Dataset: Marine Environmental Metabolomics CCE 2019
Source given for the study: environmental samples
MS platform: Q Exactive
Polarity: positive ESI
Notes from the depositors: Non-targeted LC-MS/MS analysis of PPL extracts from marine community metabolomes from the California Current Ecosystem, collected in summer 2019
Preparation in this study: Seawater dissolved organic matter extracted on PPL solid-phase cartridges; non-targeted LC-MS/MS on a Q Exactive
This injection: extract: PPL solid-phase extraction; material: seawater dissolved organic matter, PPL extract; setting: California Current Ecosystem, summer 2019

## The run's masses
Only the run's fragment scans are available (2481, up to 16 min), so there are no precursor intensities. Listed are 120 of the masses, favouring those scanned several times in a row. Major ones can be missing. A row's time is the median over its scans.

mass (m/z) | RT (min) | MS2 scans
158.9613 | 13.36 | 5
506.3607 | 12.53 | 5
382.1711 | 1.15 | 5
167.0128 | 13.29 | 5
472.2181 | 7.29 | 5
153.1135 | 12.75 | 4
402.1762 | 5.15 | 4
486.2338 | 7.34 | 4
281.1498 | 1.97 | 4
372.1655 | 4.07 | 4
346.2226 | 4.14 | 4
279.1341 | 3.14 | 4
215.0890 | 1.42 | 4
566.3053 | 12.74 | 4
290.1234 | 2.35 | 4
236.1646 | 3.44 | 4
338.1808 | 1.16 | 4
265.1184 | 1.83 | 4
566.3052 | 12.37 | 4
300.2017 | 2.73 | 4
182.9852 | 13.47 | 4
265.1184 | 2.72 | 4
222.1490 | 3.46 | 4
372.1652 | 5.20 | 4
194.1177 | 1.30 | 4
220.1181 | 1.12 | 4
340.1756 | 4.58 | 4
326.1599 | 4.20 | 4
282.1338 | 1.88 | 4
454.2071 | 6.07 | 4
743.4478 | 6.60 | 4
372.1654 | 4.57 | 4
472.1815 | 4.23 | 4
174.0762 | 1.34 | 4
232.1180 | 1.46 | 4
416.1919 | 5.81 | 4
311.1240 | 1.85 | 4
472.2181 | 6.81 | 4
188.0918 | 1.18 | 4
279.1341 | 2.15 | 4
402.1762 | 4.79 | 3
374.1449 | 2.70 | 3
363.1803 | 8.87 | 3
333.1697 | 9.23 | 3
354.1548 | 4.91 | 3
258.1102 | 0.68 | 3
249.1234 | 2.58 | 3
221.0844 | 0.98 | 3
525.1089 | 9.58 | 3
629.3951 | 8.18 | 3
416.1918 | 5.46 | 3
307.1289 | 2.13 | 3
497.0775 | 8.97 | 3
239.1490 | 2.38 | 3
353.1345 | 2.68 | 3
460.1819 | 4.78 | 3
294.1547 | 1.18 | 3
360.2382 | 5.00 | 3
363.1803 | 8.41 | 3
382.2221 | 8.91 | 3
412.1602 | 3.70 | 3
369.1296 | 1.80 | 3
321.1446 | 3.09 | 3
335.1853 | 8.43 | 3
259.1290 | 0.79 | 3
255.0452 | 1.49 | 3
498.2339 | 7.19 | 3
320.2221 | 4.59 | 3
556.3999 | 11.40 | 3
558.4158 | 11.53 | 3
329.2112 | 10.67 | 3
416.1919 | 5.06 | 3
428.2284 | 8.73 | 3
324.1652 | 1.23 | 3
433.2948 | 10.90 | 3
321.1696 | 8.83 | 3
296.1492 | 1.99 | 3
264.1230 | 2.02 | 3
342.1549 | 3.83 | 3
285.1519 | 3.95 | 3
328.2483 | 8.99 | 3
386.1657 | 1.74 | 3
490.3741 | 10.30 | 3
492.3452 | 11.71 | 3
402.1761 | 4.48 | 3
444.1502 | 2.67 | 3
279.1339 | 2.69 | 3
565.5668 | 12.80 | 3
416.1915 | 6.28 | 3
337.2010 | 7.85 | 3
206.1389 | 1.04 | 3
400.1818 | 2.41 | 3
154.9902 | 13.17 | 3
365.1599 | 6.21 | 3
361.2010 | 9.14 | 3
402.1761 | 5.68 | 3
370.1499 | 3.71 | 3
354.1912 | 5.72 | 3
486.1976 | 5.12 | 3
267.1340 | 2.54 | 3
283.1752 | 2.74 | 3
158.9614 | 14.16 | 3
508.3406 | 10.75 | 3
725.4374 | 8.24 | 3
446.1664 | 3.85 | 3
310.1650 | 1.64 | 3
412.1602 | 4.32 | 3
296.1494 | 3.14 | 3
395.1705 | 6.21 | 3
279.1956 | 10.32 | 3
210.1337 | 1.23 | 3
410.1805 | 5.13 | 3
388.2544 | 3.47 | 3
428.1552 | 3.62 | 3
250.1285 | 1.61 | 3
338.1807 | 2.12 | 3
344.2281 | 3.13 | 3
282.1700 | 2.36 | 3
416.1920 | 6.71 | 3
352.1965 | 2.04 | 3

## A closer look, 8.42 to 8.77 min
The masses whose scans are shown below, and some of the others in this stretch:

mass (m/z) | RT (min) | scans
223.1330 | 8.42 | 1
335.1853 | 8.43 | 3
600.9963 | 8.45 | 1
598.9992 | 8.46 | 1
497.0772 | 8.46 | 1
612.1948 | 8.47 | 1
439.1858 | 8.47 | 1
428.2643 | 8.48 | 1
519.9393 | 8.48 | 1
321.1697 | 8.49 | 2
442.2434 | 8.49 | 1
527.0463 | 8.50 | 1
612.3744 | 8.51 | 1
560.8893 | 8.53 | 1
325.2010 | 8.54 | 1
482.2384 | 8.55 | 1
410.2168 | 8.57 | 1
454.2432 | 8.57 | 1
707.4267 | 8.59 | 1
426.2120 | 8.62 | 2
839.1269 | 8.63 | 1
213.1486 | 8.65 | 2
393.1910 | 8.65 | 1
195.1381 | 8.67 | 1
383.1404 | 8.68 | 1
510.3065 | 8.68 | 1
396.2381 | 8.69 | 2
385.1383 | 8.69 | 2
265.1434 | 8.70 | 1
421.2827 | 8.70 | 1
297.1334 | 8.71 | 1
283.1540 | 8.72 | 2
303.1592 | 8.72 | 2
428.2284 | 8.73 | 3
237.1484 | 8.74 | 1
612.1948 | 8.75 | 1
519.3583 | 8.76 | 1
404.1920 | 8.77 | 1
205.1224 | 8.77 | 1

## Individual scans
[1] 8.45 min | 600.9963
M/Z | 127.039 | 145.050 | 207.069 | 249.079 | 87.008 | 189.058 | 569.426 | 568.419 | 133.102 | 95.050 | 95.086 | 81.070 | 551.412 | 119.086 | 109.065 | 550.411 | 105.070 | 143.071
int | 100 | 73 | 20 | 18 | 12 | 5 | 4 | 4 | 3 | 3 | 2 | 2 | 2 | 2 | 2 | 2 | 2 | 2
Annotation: By mass alone: 127.039 C6H7O3+, 87.008 C3H3O3+. No formula scored well. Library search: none.

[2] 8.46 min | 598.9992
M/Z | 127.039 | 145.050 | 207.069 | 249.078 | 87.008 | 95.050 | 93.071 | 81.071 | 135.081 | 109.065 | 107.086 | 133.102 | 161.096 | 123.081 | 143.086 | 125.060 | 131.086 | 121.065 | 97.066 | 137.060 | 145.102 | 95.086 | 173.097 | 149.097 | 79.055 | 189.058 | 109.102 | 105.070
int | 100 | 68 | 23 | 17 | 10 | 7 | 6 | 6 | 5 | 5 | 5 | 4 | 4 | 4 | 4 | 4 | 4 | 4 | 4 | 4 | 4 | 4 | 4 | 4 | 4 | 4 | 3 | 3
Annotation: By mass alone: 127.039 C6H7O3+, 95.050 C6H7O+, 93.071 C7H9+, 87.008 C3H3O3+, 81.071 C6H9+. No formula scored well. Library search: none.

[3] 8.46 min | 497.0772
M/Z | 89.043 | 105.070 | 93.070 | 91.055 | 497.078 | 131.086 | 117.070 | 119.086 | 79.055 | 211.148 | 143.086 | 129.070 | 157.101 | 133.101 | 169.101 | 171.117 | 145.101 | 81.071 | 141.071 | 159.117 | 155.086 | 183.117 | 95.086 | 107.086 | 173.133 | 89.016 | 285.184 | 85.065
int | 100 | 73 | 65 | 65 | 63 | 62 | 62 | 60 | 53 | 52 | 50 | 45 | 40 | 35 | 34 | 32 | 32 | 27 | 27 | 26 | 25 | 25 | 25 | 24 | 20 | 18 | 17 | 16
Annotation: By mass alone: 173.133 C13H17+, 171.117 C13H15+, 169.101 C13H13+, 159.117 C12H15+, 157.101 C12H13+, 155.086 C12H11+, 145.101 C11H13+, 143.086 C11H11+, 141.071 C11H9+, 133.101 C10H13+, 131.086 C10H11+, 129.070 C10H9+, 119.086 C9H11+, 117.070 C9H9+, 107.086 C8H11+, 105.070 C8H9+, 95.086 C7H11+, 93.070 C7H9+, 91.055 C7H7+, 85.065 C5H9O+, 81.071 C6H9+, 79.055 C6H7+. Possible markers: 91.055 (benzyl or tropylium). No formula scored well. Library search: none.

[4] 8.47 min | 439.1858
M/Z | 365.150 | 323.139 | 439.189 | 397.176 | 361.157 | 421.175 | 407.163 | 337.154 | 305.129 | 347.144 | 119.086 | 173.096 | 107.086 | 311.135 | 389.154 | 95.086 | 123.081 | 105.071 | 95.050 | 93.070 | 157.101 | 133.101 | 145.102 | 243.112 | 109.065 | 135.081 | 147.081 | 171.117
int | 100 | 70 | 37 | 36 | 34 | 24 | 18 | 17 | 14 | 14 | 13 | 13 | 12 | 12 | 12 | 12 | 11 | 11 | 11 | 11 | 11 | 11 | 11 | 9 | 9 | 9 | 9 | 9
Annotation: Likely formula C24H26N2O6 ([M+H]+, ion C24H27N2O6+). Estimated probability 0.89.
Peak assignments: 93.070 C7H9+ | 95.050 C6H7O+ | 95.086 C7H11+ | 105.071 C8H9+ | 107.086 C8H11+ | 109.065 C7H9O+ | 119.086 C9H11+ | 123.081 C8H11O+ | 133.101 C10H13+ | 135.081 C9H11O+ | 145.102 C11H13+ | 147.081 C10H11O+ | 157.101 C12H13+ | 171.117 C13H15+ | 173.096 C12H13O+ | 305.129 C19H17N2O2+ | 323.139 C19H19N2O3+ | 337.154 C17H23NO6+• | 361.157 C22H21N2O3+ (loss of C2H6O3) | 365.150 C21H21N2O4+ (loss of C3H6O2) | 397.176 C22H25N2O5+ (loss of C2H2O) | 407.163 C23H23N2O5+ (loss of CH4O) | 439.189 C24H27N2O6+ precursor

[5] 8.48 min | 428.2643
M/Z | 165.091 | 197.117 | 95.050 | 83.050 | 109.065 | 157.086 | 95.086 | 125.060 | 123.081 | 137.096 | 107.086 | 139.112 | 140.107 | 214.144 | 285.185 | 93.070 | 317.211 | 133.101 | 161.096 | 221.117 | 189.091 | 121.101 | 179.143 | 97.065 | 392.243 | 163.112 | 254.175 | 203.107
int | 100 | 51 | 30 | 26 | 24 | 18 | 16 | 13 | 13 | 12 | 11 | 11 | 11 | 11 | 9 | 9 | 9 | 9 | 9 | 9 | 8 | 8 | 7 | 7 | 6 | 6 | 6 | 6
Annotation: Likely formula C22H37NO7 ([M+H]+, ion C22H38NO7+). Estimated probability 0.89.
Peak assignments: 83.050 C5H7O+ | 93.070 C7H9+ | 95.050 C6H7O+ | 95.086 C7H11+ | 97.065 C6H9O+ | 107.086 C8H11+ | 109.065 C7H9O+ | 121.101 C9H13+ | 123.081 C8H11O+ | 125.060 C7H9O2+ | 133.101 C10H13+ | 137.096 C9H13O+ | 139.112 C9H15O+ | 140.107 C8H14NO+ | 157.086 C8H13O3+ | 161.096 C11H13O+ | 163.112 C11H15O+ | 165.091 C10H13O2+ | 179.143 C12H19O+ | 189.091 C12H13O2+ | 197.117 C11H17O3+ | 203.107 C13H15O2+ | 214.144 C11H20NO3+ | 221.117 C13H17O3+ | 254.175 C14H24NO3+ | 392.243 C22H34NO5+ (loss of 2 H2O)

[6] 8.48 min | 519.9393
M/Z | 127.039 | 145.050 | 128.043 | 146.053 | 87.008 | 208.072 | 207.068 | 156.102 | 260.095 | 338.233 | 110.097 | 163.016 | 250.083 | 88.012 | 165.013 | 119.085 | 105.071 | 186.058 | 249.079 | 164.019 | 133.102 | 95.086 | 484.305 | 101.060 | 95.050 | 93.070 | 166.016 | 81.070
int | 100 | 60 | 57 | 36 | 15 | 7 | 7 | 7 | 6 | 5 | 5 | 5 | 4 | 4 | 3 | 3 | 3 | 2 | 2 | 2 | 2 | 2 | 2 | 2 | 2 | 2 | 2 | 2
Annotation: By mass alone: 156.102 C8H14NO2+, 127.039 C6H7O3+, 87.008 C3H3O3+. No formula scored well. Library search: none.

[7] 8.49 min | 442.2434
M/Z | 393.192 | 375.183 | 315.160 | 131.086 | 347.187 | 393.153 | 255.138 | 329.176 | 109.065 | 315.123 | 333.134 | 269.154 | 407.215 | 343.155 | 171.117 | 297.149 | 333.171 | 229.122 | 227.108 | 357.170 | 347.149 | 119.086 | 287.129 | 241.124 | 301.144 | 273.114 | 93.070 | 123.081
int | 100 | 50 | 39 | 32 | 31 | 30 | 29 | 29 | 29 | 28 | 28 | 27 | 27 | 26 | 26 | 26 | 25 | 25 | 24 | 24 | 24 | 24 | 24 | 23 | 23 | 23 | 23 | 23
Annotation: Likely formula C22H32O8 ([M+NH4]+, ion C22H36NO8+). Estimated probability 0.90.
Peak assignments: 93.070 C7H9+ | 109.065 C7H9O+ | 119.086 C9H11+ | 123.081 C8H11O+ | 131.086 C10H11+ | 171.117 C13H15+ | 227.108 C15H15O2+ | 229.122 C15H17O2+ | 241.124 C16H17O2+ | 297.149 C19H21O3+ | 315.160 C19H23O4+ | 329.176 C20H25O4+ | 333.171 C19H25O5+ | 343.155 C20H23O5+ | 347.149 C19H23O6+ | 347.187 C20H27O5+ | 357.170 C21H25O5+ | 393.192 C21H29O7+

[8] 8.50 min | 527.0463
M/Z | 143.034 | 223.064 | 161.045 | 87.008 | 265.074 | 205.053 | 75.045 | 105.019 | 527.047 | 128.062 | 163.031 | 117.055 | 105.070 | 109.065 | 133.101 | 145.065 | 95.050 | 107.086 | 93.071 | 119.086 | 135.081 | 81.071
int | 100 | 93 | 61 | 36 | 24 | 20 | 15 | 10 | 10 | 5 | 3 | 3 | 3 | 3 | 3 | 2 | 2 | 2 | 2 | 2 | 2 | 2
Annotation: Ranked ion formulas (unconfirmed): C16H21N2O14P2+, score 0.76. Top candidate: [M+H]+ of C16H20N2O14P2. If C16H21N2O14P2+: assigned ions: 265.074 C12H14N2O3P+, 161.045 C6H9O5+, 143.034 C6H7O4+, 105.019 C3H5O4+, 87.008 C3H3O3+, 75.045 C3H7O2+. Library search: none.

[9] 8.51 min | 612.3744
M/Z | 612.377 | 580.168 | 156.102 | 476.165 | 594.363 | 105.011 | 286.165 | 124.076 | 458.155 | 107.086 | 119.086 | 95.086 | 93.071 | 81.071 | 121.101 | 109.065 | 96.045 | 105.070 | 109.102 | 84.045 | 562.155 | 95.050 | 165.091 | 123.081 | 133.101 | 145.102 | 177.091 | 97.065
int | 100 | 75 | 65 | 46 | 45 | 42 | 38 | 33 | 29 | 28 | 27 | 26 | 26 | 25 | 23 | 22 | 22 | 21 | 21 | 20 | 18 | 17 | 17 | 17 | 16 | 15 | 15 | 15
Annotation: Ion formula C32H54NO10+; adduct and structure open. Estimated probability 0.98.
Peak assignments: 81.071 C6H9+ | 84.045 C4H6NO+ | 93.071 C7H9+ | 95.050 C6H7O+ | 95.086 C7H11+ | 96.045 C5H6NO+ | 97.065 C6H9O+ | 105.070 C8H9+ | 107.086 C8H11+ | 109.065 C7H9O+ | 109.102 C8H13+ | 119.086 C9H11+ | 121.101 C9H13+ | 123.081 C8H11O+ | 124.076 C7H10NO+ | 133.101 C10H13+ | 145.102 C11H13+ | 156.102 C8H14NO2+ | 165.091 C10H13O2+ | 177.091 C11H13O2+ | 612.377 C32H54NO10+ precursor

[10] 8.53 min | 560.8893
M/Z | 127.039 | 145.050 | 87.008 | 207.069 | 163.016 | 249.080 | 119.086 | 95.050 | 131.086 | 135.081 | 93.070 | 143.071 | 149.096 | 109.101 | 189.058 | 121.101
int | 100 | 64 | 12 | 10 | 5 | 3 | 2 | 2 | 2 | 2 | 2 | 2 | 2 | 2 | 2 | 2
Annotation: By mass alone: 127.039 C6H7O3+, 87.008 C3H3O3+. No formula scored well. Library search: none.

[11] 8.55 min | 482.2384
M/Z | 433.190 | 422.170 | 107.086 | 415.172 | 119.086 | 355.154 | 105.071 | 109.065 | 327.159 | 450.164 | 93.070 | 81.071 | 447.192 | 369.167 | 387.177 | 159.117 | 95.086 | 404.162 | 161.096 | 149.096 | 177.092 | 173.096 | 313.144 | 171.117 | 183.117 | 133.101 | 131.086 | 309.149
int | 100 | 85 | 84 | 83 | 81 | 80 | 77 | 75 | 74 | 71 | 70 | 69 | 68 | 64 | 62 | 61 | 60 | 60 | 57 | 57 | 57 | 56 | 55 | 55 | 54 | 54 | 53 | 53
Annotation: Likely formula C24H32O9 ([M+NH4]+, ion C24H36NO9+). This scan alone may not settle the call. Estimated probability 0.93.
Peak assignments: 81.071 C6H9+ | 93.070 C7H9+ | 95.086 C7H11+ | 105.071 C8H9+ | 107.086 C8H11+ | 109.065 C7H9O+ | 119.086 C9H11+ | 131.086 C10H11+ | 133.101 C10H13+ | 149.096 C10H13O+ | 159.117 C12H15+ | 161.096 C11H13O+ | 171.117 C13H15+ | 173.096 C12H13O+ | 177.092 C11H13O2+ | 183.117 C14H15+

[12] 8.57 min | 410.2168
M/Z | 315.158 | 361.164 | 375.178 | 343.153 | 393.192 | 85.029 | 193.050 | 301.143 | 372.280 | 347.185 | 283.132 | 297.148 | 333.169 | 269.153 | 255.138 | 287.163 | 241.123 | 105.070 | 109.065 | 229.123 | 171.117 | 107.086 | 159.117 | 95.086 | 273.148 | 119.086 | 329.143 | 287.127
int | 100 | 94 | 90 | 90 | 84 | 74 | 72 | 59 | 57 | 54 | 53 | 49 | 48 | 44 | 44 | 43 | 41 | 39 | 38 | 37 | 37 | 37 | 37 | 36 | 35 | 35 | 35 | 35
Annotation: Ion formula C21H32NO7+; adduct and structure open. This scan alone may not settle the call.

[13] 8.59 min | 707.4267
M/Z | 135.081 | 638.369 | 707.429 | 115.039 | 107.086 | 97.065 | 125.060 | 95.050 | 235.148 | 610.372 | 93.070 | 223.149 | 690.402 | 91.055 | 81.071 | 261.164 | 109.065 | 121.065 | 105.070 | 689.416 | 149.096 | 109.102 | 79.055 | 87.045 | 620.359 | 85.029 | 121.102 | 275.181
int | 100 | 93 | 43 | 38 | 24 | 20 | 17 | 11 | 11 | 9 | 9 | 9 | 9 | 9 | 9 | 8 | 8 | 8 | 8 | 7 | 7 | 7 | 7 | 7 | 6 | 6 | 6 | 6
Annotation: Ranked ion formulas (unconfirmed): C41H59N2O8+, score 0.60. Top candidate: [M+H]+ of C41H58N2O8. If C41H59N2O8+: assigned ions: 690.402 C41H56NO8+, 689.416 C41H57N2O7+, 638.369 C37H52NO8+, 620.359 C37H50NO7+, 275.181 C21H23+, 261.164 C20H21+, 235.148 C18H19+, 223.149 C17H19+, 149.096 C10H13O+, 135.081 C9H11O+, 125.060 C7H9O2+, 121.102 C9H13+, 121.065 C8H9O+, 115.039 C5H7O3+, 109.102 C8H13+, 109.065 C7H9O+, 107.086 C8H11+, 105.070 C8H9+, 97.065 C6H9O+, 95.050 C6H7O+, 93.070 C7H9+, 91.055 C7H7+, 87.045 C4H7O2+, 85.029 C4H5O2+, 81.071 C6H9+, 79.055 C6H7+. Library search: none.

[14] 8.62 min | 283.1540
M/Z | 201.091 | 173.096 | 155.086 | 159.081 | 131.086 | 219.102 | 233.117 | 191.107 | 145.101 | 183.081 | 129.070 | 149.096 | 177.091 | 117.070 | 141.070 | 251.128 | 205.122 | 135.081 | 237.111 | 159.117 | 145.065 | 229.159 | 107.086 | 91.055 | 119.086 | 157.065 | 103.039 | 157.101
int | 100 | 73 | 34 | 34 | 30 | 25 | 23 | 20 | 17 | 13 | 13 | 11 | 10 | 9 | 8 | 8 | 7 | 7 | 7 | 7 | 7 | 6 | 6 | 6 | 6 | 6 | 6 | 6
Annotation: Likely formula C15H22O5 ([M+H]+, ion C15H23O5+). Estimated probability 0.89.
Peak assignments: 91.055 C7H7+ | 103.039 C4H7O3+ | 107.086 C8H11+ | 117.070 C9H9+ | 119.086 C9H11+ | 129.070 C10H9+ | 131.086 C10H11+ | 135.081 C9H11O+ | 141.070 C11H9+ | 145.065 C10H9O+ | 145.101 C11H13+ | 149.096 C10H13O+ | 155.086 C12H11+ | 157.101 C12H13+ | 159.117 C12H15+ | 173.096 C12H13O+ | 177.091 C11H13O2+ | 183.081 C13H11O+ | 191.107 C12H15O2+ (loss of C3H8O3) | 201.091 C13H13O2+ | 205.122 C13H17O2+ (loss of C2H6O3) | 219.102 C13H15O3+ | 233.117 C14H17O3+ | 251.128 C14H19O4+ (loss of CH4O)

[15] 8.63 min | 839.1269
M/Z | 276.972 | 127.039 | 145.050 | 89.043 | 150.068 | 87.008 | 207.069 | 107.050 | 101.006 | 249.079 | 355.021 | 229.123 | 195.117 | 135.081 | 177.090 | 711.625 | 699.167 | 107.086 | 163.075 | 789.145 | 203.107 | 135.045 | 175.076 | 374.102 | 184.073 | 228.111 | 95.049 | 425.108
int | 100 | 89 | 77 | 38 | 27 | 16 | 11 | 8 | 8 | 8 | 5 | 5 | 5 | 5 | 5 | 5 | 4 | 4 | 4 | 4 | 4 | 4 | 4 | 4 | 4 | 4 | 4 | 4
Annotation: By mass alone: 127.039 C6H7O3+, 107.050 C7H7O+, 87.008 C3H3O3+. No formula scored well. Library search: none.

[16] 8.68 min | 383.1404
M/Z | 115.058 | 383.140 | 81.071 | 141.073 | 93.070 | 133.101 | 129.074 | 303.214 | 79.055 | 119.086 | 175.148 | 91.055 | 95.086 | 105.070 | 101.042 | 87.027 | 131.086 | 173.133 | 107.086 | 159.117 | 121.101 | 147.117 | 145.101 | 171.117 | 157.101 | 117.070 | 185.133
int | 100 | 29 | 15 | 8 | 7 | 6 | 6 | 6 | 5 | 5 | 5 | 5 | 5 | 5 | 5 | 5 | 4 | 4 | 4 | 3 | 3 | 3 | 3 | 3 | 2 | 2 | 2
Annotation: By mass alone: 133.101 C10H13+, 119.086 C9H11+, 93.070 C7H9+, 81.071 C6H9+, 79.055 C6H7+. No formula scored well. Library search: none.

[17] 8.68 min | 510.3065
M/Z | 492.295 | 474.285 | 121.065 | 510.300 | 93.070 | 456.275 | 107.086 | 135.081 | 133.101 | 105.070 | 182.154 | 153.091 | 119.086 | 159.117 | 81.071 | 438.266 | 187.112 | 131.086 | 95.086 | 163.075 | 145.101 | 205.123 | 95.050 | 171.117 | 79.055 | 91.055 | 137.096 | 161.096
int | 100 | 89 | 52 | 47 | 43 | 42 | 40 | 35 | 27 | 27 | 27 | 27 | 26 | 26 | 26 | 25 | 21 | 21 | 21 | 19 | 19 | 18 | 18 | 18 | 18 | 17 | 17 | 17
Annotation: Likely formula C27H43NO8 ([M+H]+, ion C27H44NO8+). Estimated probability 0.72.
Peak assignments: 79.055 C6H7+ | 81.071 C6H9+ | 91.055 C7H7+ | 93.070 C7H9+ | 95.050 C6H7O+ | 95.086 C7H11+ | 105.070 C8H9+ | 107.086 C8H11+ | 119.086 C9H11+ | 121.065 C8H9O+ | 131.086 C10H11+ | 133.101 C10H13+ | 135.081 C9H11O+ | 137.096 C9H13O+ | 145.101 C11H13+ | 153.091 C9H13O2+ | 159.117 C12H15+ | 161.096 C11H13O+ | 163.075 C10H11O2+ | 171.117 C13H15+ | 182.154 C11H20NO+ | 187.112 C13H15O+ | 205.123 C13H17O2+ | 438.266 C27H36NO4+ | 456.275 C27H38NO5+ (loss of 3 H2O) | 474.285 C27H40NO6+ (loss of 2 H2O)

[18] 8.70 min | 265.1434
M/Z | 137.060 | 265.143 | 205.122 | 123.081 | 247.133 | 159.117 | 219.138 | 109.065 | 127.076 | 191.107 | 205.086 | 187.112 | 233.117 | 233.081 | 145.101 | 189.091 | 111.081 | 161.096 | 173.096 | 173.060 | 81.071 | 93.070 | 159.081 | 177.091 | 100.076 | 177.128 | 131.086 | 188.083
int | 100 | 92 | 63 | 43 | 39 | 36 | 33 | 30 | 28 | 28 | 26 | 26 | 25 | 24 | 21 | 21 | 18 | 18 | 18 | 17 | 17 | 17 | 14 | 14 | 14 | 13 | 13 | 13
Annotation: Ion formula C15H21O4+; adduct and structure open. Estimated probability 1.00.
Peak assignments: 81.071 C6H9+ | 93.070 C7H9+ | 109.065 C7H9O+ | 111.081 C7H11O+ | 123.081 C8H11O+ | 127.076 C7H11O2+ | 131.086 C10H11+ | 137.060 C8H9O2+ | 145.101 C11H13+ | 159.081 C11H11O+ | 159.117 C12H15+ | 161.096 C11H13O+ | 173.096 C12H13O+ (loss of C3H8O3) | 177.091 C11H13O2+ (loss of C4H8O2) | 177.128 C12H17O+ (loss of C3H4O3) | 187.112 C13H15O+ (loss of C2H6O3) | 188.083 C12H12O2+• | 189.091 C12H13O2+ (loss of C3H8O2) | 191.107 C12H15O2+ (loss of C3H6O2) | 205.086 C12H13O3+ (loss of C3H8O) | 205.122 C13H17O2+ (loss of C2H4O2) | 219.138 C14H19O2+ (loss of CH2O2) | 233.117 C14H17O3+ (loss of CH4O) | 247.133 C15H19O3+ (loss of H2O) | 265.143 C15H21O4+ precursor

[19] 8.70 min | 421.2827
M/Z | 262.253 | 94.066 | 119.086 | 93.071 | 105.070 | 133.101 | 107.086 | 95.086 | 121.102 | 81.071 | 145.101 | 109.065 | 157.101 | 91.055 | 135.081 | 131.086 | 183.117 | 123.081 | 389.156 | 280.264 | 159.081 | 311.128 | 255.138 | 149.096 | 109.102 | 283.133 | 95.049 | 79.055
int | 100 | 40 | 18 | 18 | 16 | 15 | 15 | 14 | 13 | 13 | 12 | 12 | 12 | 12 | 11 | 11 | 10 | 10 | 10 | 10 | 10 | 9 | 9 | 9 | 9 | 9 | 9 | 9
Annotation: Best ion formula, uncertain: C20H42N2O5P+. This scan alone may not settle the call. Estimated probability 0.69.
Peak assignments: 79.055 C6H7+ | 81.071 C6H9+ | 91.055 C7H7+ | 93.071 C7H9+ | 94.066 C6H8N+ | 95.049 C6H7O+ | 95.086 C7H11+ | 105.070 C8H9+ | 107.086 C8H11+ | 109.065 C7H9O+ | 109.102 C8H13+ | 119.086 C9H11+ | 121.102 C9H13+ | 123.081 C8H11O+ | 131.086 C10H11+ | 133.101 C10H13+ | 135.081 C9H11O+ | 145.101 C11H13+ | 149.096 C10H13O+ | 157.101 C12H13+ | 159.081 C11H11O+ | 183.117 C14H15+ | 262.253 C18H32N+ | 280.264 C18H34NO+

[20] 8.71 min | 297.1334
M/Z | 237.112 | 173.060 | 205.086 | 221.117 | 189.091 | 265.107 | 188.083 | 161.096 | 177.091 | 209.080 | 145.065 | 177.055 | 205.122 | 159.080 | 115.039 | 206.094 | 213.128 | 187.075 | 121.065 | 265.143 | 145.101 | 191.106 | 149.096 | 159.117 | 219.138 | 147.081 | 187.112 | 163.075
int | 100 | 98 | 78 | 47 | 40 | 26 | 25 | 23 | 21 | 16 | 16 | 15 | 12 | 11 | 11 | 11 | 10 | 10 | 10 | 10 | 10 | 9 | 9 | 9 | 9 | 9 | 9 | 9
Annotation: Likely formula C15H20O6 ([M+H]+, ion C15H21O6+). Estimated probability 0.90.
Peak assignments: 115.039 C5H7O3+ | 121.065 C8H9O+ | 145.065 C10H9O+ | 145.101 C11H13+ | 147.081 C10H11O+ | 149.096 C10H13O+ | 159.080 C11H11O+ | 159.117 C12H15+ | 161.096 C11H13O+ | 163.075 C10H11O2+ | 177.055 C10H9O3+ | 177.091 C11H13O2+ | 187.075 C12H11O2+ | 187.112 C13H15O+ | 188.083 C12H12O2+• | 189.091 C12H13O2+ | 191.106 C12H15O2+ | 205.086 C12H13O3+ (loss of C3H8O3) | 206.094 C12H14O3+• | 221.117 C13H17O3+ (loss of C2H4O3)

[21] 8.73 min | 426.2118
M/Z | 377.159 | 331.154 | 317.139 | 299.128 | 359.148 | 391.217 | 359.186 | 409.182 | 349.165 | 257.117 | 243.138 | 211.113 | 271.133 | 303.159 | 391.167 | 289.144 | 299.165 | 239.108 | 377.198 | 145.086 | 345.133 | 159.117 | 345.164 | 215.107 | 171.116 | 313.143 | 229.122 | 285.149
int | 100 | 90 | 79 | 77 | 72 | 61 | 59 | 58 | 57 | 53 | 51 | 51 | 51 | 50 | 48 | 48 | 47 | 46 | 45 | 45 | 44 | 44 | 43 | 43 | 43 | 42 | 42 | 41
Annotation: Likely formula C21H28O8 ([M+NH4]+, ion C21H32NO8+). Estimated probability 0.97.
Peak assignments: 145.086 C7H13O3+ | 159.117 C12H15+ | 171.116 C13H15+ | 211.113 C15H15O+ | 215.107 C14H15O2+ | 229.122 C15H17O2+ | 243.138 C16H19O2+ | 285.149 C18H21O3+ | 289.144 C17H21O4+ | 299.128 C18H19O4+ | 299.165 C19H23O3+ | 303.159 C18H23O4+ | 313.143 C19H21O4+ | 317.139 C18H21O5+ | 331.154 C19H23O5+ | 349.165 C19H25O6+ (loss of C2H7NO2)

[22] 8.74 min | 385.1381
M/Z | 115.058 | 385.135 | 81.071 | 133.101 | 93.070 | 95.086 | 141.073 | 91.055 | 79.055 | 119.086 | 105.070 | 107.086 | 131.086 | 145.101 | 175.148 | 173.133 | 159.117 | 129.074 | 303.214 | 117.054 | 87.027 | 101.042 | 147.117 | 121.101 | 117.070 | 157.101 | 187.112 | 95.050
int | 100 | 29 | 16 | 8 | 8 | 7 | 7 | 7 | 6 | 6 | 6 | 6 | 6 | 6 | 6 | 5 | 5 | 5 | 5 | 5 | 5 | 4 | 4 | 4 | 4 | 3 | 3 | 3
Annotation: By mass alone: 173.133 C13H17+, 159.117 C12H15+, 145.101 C11H13+, 133.101 C10H13+, 131.086 C10H11+, 119.086 C9H11+, 107.086 C8H11+, 105.070 C8H9+, 95.086 C7H11+, 93.070 C7H9+, 91.055 C7H7+, 81.071 C6H9+, 79.055 C6H7+. No formula scored well. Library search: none.

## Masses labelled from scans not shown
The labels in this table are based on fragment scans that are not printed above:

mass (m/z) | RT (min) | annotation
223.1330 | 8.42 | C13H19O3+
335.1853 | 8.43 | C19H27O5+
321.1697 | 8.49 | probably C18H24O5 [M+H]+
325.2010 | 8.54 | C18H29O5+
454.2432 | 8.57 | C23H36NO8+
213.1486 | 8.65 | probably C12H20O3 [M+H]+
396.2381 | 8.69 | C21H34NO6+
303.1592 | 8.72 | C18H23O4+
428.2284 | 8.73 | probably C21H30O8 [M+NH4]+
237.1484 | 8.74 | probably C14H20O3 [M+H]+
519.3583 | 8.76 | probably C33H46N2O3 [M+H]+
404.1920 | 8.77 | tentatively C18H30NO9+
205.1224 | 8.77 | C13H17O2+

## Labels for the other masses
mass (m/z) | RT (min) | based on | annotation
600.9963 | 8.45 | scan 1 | unlabelled
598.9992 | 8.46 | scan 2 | unlabelled
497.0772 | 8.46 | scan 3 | unlabelled
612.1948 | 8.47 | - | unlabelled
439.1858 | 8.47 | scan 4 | probably C24H26N2O6 [M+H]+
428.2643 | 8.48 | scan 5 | probably C22H37NO7 [M+H]+
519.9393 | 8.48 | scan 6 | unlabelled
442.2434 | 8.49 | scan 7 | probably C22H32O8 [M+NH4]+
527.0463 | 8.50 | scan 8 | unlabelled
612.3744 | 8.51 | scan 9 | C32H54NO10+
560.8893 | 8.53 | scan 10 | unlabelled
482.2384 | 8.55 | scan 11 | probably C24H32O9 [M+NH4]+
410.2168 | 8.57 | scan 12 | probably C21H32NO7+
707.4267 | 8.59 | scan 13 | unlabelled
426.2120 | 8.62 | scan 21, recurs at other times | probably C21H28O8 [M+NH4]+ (perhaps background, or a peak's tail)
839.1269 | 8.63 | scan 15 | unlabelled
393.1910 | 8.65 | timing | probably [M+H-H2O]+ of the molecule that gives 428.2284 (C21H30O8)
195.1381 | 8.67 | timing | probably [M+H-H2O]+ of the molecule that gives 213.1486 (C12H20O3)
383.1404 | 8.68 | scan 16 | unlabelled
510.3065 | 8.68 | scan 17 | probably C27H43NO8 [M+H]+
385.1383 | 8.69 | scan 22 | unlabelled
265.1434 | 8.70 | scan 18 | C15H21O4+
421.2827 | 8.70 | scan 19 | tentatively C20H42N2O5P+
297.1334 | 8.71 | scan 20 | probably C15H20O6 [M+H]+
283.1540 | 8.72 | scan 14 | probably C15H22O5 [M+H]+
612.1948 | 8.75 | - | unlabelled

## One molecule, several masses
- At 8.65 min, 2 masses probably come from one molecule, C12H20O3: 213.1486 [M+H]+ and 195.1381 [M+H-H2O]+.
- At 8.73 min, 2 masses probably come from one molecule, C21H30O8: 428.2284 [M+NH4]+ and 393.1910 [M+H-H2O]+.